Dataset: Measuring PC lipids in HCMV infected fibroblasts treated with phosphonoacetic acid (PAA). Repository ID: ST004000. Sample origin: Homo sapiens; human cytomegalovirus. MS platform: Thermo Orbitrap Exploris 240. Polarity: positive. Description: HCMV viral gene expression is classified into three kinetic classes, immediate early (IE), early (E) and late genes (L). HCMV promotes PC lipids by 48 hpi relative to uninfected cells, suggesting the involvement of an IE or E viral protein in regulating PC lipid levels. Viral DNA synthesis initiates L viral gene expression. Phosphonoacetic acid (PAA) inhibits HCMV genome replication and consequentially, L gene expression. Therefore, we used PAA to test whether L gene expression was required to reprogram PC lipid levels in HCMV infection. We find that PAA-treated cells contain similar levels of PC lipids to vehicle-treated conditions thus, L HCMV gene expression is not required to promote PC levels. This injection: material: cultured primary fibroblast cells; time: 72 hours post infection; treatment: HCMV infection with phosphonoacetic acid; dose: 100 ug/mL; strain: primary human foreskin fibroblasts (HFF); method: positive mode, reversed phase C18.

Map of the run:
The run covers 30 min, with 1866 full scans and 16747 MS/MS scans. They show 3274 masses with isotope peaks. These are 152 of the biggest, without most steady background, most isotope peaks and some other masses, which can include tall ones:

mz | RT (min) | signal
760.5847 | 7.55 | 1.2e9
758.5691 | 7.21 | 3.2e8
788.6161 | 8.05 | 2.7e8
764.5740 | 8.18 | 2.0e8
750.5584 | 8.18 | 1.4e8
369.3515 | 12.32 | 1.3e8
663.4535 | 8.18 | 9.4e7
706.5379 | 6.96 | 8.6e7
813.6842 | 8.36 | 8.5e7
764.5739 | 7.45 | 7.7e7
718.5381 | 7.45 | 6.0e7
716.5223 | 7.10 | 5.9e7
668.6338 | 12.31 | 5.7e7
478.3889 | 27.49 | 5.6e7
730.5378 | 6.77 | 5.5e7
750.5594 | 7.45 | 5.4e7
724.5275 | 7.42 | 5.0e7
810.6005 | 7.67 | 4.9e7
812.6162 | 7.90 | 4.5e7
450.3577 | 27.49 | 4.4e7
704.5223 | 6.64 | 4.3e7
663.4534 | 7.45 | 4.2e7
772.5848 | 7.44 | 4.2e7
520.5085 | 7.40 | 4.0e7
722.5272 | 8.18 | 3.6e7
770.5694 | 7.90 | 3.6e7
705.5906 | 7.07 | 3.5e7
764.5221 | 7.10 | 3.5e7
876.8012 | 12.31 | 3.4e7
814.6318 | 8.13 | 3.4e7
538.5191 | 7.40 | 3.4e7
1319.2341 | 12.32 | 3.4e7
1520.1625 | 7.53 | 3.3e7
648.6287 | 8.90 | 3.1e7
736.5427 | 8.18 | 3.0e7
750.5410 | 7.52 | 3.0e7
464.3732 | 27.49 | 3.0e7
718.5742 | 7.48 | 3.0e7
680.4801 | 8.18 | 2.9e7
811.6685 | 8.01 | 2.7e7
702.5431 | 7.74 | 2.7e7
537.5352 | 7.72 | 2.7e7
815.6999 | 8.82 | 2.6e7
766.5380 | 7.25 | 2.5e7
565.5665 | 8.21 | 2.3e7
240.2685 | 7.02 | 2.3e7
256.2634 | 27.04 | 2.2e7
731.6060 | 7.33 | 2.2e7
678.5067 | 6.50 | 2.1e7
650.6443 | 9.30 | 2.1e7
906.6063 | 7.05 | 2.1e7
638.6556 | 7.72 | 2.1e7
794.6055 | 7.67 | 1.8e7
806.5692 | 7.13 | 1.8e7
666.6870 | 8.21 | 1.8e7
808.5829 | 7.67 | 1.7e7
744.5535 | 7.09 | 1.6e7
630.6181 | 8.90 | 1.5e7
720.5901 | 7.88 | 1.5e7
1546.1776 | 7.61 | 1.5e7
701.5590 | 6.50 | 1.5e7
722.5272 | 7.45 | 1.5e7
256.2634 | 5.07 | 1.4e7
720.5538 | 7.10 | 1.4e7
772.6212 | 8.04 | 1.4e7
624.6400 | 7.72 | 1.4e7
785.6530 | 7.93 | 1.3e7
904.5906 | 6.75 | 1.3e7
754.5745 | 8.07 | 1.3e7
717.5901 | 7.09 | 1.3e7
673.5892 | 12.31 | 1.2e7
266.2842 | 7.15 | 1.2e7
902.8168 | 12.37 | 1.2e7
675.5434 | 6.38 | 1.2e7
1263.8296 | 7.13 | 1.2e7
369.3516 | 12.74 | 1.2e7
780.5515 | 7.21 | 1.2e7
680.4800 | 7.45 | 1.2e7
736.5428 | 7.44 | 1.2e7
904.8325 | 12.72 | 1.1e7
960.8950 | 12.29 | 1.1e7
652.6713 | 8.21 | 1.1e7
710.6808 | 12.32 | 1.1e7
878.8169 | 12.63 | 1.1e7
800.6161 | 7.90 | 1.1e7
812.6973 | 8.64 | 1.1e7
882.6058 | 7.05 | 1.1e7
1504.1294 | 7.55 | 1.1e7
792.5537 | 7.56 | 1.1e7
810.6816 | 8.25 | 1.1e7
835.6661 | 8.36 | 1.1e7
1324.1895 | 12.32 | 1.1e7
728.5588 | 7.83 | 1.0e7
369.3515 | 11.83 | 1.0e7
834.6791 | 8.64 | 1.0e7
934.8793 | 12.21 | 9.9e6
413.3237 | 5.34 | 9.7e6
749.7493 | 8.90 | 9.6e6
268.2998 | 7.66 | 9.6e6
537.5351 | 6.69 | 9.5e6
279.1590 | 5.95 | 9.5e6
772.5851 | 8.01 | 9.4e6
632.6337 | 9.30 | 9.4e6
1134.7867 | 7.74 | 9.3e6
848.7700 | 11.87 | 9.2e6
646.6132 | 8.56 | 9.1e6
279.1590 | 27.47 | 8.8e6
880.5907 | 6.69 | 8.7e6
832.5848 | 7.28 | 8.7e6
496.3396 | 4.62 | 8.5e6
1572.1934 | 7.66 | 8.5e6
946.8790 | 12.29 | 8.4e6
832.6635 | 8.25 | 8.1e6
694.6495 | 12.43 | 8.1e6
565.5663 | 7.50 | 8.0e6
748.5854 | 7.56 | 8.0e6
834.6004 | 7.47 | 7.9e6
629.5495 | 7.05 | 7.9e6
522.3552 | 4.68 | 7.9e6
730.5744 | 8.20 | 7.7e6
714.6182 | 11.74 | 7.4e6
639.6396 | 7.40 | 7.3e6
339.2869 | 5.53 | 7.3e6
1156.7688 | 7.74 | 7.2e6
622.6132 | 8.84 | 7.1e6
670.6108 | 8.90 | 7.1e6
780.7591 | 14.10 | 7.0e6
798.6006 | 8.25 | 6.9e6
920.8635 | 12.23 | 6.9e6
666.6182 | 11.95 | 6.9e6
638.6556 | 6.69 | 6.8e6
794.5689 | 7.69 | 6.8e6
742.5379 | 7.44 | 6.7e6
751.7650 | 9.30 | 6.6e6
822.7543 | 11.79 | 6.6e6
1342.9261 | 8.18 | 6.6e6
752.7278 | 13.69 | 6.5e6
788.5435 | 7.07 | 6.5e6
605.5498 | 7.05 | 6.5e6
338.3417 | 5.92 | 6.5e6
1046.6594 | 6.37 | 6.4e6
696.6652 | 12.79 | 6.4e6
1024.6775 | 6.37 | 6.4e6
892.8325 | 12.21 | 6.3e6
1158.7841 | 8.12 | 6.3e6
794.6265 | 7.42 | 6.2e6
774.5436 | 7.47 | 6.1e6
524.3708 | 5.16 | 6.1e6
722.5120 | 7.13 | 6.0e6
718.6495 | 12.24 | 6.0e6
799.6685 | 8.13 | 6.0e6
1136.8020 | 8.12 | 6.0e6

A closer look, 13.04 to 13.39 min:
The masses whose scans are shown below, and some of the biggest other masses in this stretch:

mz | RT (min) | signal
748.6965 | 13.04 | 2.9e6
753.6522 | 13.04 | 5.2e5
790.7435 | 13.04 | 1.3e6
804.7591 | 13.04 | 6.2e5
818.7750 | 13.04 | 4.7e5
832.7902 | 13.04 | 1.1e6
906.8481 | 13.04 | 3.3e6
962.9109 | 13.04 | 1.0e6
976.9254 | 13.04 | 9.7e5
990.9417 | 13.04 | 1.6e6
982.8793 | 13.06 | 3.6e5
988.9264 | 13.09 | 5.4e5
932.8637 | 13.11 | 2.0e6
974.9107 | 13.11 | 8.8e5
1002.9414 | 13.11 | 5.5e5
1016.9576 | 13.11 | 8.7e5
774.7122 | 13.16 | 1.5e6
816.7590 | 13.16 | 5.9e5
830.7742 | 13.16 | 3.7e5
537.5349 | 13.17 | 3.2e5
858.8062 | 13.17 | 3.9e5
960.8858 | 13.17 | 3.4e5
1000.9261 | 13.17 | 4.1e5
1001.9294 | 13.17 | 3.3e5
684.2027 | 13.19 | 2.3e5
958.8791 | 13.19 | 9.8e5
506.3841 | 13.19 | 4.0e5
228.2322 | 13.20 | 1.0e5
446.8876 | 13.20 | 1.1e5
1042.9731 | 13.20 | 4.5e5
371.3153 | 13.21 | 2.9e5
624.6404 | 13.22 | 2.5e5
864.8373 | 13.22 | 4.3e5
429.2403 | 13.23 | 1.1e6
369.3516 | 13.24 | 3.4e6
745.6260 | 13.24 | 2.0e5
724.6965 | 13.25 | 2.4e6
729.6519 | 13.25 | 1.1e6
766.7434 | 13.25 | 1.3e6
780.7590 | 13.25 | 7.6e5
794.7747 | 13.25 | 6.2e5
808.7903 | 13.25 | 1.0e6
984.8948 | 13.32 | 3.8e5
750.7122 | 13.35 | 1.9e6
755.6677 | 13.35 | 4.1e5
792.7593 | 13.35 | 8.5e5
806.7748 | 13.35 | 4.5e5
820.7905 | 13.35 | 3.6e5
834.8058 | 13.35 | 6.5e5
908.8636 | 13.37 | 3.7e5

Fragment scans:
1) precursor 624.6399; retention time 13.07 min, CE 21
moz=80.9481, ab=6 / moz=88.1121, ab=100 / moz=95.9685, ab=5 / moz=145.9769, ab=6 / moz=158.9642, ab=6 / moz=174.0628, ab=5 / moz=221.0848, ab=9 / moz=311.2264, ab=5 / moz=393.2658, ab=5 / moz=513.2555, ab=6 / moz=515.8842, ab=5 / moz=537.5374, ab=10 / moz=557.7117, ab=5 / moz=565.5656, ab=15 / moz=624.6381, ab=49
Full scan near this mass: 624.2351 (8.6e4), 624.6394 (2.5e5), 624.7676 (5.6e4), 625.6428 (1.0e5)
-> Neutral losses: C3H9N to 565.5656. Formula candidates: C39H82N3O2+ 0.12. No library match.

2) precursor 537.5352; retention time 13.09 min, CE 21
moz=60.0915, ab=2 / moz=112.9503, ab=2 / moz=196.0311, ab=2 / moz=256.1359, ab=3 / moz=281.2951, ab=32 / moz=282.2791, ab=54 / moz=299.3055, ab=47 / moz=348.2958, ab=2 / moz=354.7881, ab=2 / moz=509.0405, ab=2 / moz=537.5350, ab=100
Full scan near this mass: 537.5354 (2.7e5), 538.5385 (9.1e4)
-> [M+H]+ of C34H68N2O2; probably N-[2-(hexadecanoylamino)ethyl]hexadecanamide, CCCCCCCCCCCCCCCC(=O)NCCNC(=O)CCCCCCCCCCCCCCC or a near isomer. Estimated probability 0.71. Class: Fatty Acyls.
Annotated peaks: 537.5350 C34H69N2O2+ precursor; 299.3055 C18H39N2O+; 282.2791 C18H36NO+; 281.2951 C18H37N2+

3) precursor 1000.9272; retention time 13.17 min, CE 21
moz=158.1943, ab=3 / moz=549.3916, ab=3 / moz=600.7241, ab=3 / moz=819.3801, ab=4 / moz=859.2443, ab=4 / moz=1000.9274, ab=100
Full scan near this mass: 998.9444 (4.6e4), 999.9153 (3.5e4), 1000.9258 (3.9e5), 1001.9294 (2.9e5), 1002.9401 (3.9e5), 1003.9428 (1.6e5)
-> Ion formula probably C64H122NO6+. This scan alone may not settle the call.

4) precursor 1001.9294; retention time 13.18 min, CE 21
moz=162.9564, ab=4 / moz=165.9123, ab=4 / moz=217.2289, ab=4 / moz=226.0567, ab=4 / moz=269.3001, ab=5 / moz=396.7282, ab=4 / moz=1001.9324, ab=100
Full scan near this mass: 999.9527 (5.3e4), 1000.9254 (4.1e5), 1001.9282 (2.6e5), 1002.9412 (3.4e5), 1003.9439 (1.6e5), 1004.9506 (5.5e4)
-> Ion formula probably C64H122NO6+. What was isolated is the M+1 isotope of that ion.

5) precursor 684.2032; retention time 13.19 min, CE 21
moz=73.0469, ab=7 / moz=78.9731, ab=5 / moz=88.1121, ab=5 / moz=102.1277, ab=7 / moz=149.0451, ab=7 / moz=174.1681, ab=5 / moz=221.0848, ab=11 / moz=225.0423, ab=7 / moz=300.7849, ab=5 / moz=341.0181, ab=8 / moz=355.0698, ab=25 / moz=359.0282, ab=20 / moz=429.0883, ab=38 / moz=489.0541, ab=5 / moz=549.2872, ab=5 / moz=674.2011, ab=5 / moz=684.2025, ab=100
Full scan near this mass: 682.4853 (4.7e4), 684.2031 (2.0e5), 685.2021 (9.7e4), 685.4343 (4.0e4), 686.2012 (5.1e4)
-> Reads as siloxane background ion. Estimated probability 0.95.

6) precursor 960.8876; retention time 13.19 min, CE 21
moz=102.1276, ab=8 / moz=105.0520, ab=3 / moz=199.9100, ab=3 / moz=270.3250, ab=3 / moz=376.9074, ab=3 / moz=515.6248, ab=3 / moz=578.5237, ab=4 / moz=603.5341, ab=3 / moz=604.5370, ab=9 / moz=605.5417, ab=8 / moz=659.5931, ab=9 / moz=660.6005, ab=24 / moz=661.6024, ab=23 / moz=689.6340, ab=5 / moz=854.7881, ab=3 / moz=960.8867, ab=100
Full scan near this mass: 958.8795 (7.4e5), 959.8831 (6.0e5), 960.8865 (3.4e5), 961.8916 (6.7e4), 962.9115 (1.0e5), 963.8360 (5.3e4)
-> Ion formula C61H116NO6+; adduct and structure open. What was isolated is the M+2 isotope of that ion.

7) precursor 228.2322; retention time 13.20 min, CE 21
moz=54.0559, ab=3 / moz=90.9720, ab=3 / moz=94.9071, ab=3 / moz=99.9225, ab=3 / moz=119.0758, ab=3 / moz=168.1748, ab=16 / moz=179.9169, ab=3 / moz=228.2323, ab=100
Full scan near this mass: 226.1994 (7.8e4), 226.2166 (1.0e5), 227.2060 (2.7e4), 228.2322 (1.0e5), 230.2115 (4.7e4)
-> Ion formula probably C14H30NO+.

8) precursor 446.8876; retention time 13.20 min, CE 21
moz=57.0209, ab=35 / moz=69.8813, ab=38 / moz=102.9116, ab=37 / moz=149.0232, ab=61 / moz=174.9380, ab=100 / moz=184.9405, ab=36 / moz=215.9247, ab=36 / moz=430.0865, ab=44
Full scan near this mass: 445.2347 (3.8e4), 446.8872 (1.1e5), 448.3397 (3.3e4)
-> Reads as inorganic or metal-containing ion. Estimated probability 0.65.

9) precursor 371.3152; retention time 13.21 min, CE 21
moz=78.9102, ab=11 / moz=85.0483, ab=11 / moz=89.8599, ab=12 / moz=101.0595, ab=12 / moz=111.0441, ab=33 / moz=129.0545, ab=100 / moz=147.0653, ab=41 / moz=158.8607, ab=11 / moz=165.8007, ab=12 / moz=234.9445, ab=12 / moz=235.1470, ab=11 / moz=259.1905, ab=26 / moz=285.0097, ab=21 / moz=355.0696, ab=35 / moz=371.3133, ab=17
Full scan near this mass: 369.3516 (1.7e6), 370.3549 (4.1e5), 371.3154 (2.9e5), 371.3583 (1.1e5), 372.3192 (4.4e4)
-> [M+H]+ of C22H42O4, probably Di(2-ethylhexyl) adipate, CCCCC(CC)COC(=O)CCCCC(=O)OCC(CC)CCCC. Estimated probability 0.84. Class: Fatty Acyls. This scan alone may not settle the call.
Annotated peaks: 371.3133 C22H43O4+ precursor; 259.1905 C14H27O4+; 147.0653 C6H11O4+; 129.0545 C6H9O3+; 111.0441 C6H7O2+; 101.0595 C5H9O2+
Possible structures for C22H42O4 [M+H]+ (probability): Di(2-ethylhexyl) adipate, CCCCC(CC)COC(=O)CCCCC(=O)OCC(CC)CCCC: 0.84; Dioctyl adipate, CCCCCCCCOC(=O)CCCCC(=O)OCCCCCCCC: 0.03; something else: 0.13

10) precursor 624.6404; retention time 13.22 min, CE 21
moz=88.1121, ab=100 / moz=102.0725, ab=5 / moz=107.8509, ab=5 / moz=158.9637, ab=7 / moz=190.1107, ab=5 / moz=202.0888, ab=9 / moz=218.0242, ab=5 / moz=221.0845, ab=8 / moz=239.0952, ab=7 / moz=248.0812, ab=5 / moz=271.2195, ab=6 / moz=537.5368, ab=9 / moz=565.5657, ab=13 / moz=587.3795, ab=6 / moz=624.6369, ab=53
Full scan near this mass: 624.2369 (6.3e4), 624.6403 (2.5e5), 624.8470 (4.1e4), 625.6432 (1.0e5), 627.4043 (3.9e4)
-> Neutral losses: C3H9N to 565.5657. Formula candidates: C39H82N3O2+ 0.34. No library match.

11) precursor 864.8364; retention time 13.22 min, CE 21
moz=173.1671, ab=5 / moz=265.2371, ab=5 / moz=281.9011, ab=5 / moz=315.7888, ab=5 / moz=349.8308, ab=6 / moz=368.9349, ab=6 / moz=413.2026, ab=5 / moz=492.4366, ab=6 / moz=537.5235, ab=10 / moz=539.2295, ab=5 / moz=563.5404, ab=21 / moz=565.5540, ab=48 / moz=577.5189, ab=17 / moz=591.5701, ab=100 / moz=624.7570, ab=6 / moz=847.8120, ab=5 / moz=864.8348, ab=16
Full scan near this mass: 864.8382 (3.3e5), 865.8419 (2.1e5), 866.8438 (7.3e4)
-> Likely formula C55H106O5 ([M+NH4]+, ion C55H110NO5+). Estimated probability 0.93. Class: Glycerolipids. This scan alone may not settle the call.
Annotated peaks: 864.8348 C55H110NO5+ precursor; 847.8120 C55H107O5+ (NH3 lost); 591.5701 C39H75O3+; 565.5540 C37H73O3+; 563.5404 C37H71O3+; 537.5235 C35H69O3+

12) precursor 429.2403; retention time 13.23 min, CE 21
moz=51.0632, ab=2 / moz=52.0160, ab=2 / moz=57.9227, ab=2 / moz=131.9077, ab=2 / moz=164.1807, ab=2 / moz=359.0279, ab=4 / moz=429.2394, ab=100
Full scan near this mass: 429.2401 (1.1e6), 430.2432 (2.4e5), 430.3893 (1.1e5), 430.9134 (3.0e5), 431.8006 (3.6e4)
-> Reads as siloxane background ion. This scan alone may not settle the call. Estimated probability 0.93.

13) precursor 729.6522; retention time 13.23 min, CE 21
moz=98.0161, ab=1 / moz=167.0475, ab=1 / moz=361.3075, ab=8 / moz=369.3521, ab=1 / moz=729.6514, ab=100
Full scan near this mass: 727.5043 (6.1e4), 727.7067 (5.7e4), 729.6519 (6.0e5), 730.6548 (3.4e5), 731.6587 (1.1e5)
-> Tentatively the lipid CE 22:1 (C49H86O2, [M+Na]+). Another ion of the same compound would help confirm this. Estimated probability 0.59.
Annotated peaks: 729.6514 C49H86NaO2+ precursor; 369.3521 C27H45+; 361.3075 C22H42NaO2+; 167.0475 C10H8NaO+

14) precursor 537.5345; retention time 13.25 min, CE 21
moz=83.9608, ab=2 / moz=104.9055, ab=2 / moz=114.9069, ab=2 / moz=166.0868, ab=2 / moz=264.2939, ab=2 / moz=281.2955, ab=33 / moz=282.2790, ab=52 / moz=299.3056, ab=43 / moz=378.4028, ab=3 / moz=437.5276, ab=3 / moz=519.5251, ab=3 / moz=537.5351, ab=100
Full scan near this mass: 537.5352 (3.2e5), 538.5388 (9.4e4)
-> [M+H]+ of C34H68N2O2; probably N-[2-(hexadecanoylamino)ethyl]hexadecanamide, CCCCCCCCCCCCCCCC(=O)NCCNC(=O)CCCCCCCCCCCCCCC or a near isomer. Estimated probability 0.71. Class: Fatty Acyls.
Annotated peaks: 537.5351 C34H69N2O2+ precursor; 519.5251 C34H67N2O+ (H2O lost); 299.3056 C18H39N2O+; 282.2790 C18H36NO+; 281.2955 C18H37N2+

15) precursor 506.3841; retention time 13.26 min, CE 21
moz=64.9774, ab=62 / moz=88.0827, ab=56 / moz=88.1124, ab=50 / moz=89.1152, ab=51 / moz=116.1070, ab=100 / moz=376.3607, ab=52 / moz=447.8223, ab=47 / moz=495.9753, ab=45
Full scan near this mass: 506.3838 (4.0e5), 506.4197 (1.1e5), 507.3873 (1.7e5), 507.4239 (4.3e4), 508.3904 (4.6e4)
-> Ion formula probably C30H52NO5+. Much of the strong signal is not assigned to this ion.

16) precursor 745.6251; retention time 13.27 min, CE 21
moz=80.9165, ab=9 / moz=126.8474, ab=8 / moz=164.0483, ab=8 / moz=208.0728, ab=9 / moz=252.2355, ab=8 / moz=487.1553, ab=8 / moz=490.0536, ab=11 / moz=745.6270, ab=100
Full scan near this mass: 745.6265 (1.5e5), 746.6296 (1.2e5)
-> Appears at about the same time as scan 13, and the two masses fit one molecule, C49H86O2, as [M+Na]+ there and [M+K]+ here. The ion is then C49H86KO2+.

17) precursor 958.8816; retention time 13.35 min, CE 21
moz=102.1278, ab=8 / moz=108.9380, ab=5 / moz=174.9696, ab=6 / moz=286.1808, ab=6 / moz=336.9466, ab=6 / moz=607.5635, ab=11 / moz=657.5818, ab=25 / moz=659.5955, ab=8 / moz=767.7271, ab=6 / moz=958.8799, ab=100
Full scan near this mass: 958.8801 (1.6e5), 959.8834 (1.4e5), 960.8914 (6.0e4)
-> Ion formula probably C61H116NO6+. This scan alone may not settle the call. Estimated probability 0.81.
Annotated peaks: 958.8799 C61H116NO6+ precursor; 767.7271 C52H95O3+; 659.5955 C43H79O4+; 657.5818 C43H77O4+; 286.1808 C18H24NO2+

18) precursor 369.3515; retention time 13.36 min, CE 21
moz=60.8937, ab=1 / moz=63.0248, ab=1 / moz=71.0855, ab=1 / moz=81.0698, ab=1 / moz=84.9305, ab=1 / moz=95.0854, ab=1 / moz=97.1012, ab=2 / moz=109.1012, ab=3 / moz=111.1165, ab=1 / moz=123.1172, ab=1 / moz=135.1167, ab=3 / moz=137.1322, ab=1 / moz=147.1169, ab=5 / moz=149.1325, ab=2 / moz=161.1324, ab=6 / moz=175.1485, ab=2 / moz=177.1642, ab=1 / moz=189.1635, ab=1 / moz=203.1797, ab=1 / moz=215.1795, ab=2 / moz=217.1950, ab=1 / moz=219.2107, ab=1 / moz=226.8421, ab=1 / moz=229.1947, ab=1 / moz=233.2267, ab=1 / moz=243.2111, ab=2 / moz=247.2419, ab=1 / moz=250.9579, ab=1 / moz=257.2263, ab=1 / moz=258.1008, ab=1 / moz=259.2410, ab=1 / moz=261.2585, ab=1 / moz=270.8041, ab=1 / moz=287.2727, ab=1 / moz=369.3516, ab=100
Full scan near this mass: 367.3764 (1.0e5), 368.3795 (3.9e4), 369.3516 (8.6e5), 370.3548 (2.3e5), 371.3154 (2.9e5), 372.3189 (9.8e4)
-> Ion formula C27H45+; adduct and structure open. Estimated probability 1.00. Class: Steroids and steroid derivatives.
Annotated peaks: 369.3516 C27H45+ precursor; 287.2727 C21H35+ (C6H10 lost); 261.2585 C19H33+; 259.2410 C19H31+; 257.2263 C19H29+; 247.2419 C18H31+; 243.2111 C18H27+; 233.2267 C17H29+; 229.1947 C17H25+; 219.2107 C16H27+; 217.1950 C16H25+; 215.1795 C16H23+; 203.1797 C15H23+; 189.1635 C14H21+; 177.1642 C13H21+; 175.1485 C13H19+; 161.1324 C12H17+; 149.1325 C11H17+; 147.1169 C11H15+; 137.1322 C10H17+; 135.1167 C10H15+; 123.1172 C9H15+; 111.1165 C8H15+; 109.1012 C8H13+; 97.1012 C7H13+; 95.0854 C7H11+; 81.0698 C6H9+; 71.0855 C5H11+

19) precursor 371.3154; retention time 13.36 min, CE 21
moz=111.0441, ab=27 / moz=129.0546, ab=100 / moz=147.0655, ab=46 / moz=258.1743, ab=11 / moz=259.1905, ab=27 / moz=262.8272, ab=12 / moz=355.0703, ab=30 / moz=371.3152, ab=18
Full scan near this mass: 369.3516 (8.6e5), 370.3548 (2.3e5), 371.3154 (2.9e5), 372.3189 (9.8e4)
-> Likely formula C22H42O4 ([M+H]+, ion C22H43O4+). Estimated probability 0.93. Class: Fatty Acyls.
Annotated peaks: 371.3152 C22H43O4+ precursor; 259.1905 C14H27O4+; 147.0655 C6H11O4+; 129.0546 C6H9O3+; 111.0441 C6H7O2+

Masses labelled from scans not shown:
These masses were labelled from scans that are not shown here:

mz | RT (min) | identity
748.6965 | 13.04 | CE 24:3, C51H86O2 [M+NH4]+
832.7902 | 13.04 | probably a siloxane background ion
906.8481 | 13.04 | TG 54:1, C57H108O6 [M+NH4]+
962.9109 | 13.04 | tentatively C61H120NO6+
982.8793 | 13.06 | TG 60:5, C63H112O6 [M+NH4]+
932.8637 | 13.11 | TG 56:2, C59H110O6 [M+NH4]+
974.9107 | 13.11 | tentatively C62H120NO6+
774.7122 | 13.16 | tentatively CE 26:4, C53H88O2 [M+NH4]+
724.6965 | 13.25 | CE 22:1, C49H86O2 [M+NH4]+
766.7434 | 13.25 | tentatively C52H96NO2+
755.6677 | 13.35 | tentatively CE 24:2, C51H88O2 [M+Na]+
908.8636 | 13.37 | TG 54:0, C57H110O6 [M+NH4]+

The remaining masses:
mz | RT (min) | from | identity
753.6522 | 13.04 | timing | probably [M+Na]+ of the molecule that gives 748.6965 (CE 24:3)
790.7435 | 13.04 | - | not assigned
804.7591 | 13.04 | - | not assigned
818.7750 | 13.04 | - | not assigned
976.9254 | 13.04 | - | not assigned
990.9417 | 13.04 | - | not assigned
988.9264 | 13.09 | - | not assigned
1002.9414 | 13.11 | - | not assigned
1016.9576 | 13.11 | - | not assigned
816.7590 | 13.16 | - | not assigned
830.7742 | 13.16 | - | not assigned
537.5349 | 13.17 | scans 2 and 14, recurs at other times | likely N-[2-(hexadecanoylamino)ethyl]hexadecanamide or an isomer, C34H68N2O2 [M+H]+, usually a lab contaminant (perhaps background, or a peak's tail)
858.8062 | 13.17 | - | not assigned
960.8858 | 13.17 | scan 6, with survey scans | probably an isotope peak of 958.8791
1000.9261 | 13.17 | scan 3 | tentatively C64H122NO6+
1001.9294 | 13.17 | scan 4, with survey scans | probably an isotope peak of 1000.9261
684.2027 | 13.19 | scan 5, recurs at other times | probably a siloxane background ion (perhaps background, or a peak's tail)
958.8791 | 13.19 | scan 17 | tentatively C61H116NO6+
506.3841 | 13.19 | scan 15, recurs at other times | tentatively C30H52NO5+ (the spectrum may be mixed) (perhaps background, or a peak's tail)
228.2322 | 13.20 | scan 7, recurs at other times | tentatively C14H30NO+ (perhaps background, or a peak's tail)
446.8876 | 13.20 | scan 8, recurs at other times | probably an inorganic or metal-containing ion (perhaps background, or a peak's tail)
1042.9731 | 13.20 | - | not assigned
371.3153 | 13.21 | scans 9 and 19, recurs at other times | likely Di(2-ethylhexyl) adipate, C22H42O4 [M+H]+, usually a lab contaminant (perhaps background, or a peak's tail)
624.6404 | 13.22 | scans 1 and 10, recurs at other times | not assigned (perhaps background, or a peak's tail)
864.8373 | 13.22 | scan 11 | probably C55H106O5 [M+NH4]+
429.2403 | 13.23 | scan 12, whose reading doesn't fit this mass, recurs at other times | not assigned (perhaps background, or a peak's tail)
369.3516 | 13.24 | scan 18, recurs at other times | C27H45+ (perhaps background, or a peak's tail)
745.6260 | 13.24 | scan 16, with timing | probably [M+K]+ of the molecule that gives 724.6965 (CE 22:1)
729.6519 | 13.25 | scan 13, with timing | probably [M+Na]+ of the molecule that gives 724.6965 (CE 22:1)
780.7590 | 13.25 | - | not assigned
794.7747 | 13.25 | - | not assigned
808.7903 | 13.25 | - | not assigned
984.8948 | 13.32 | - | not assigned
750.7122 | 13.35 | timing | probably [M+NH4]+ of the molecule that gives 755.6677 (tentatively CE 24:2)
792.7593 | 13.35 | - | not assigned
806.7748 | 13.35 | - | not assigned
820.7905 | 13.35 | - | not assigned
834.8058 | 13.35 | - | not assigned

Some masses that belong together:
- At 13.04 min, 2 masses probably come from one molecule, CE 24:3 (C51H86O2): 748.6965 [M+NH4]+ and 753.6522 [M+Na]+.
- At 13.25 min, 3 masses probably come from one molecule, CE 22:1 (C49H86O2): 724.6965 [M+NH4]+, 729.6519 [M+Na]+ and 745.6260 [M+K]+.
- At 13.35 min, 2 masses probably come from one molecule, tentatively CE 24:2 (C51H88O2): 755.6677 [M+Na]+ and 750.7122 [M+NH4]+.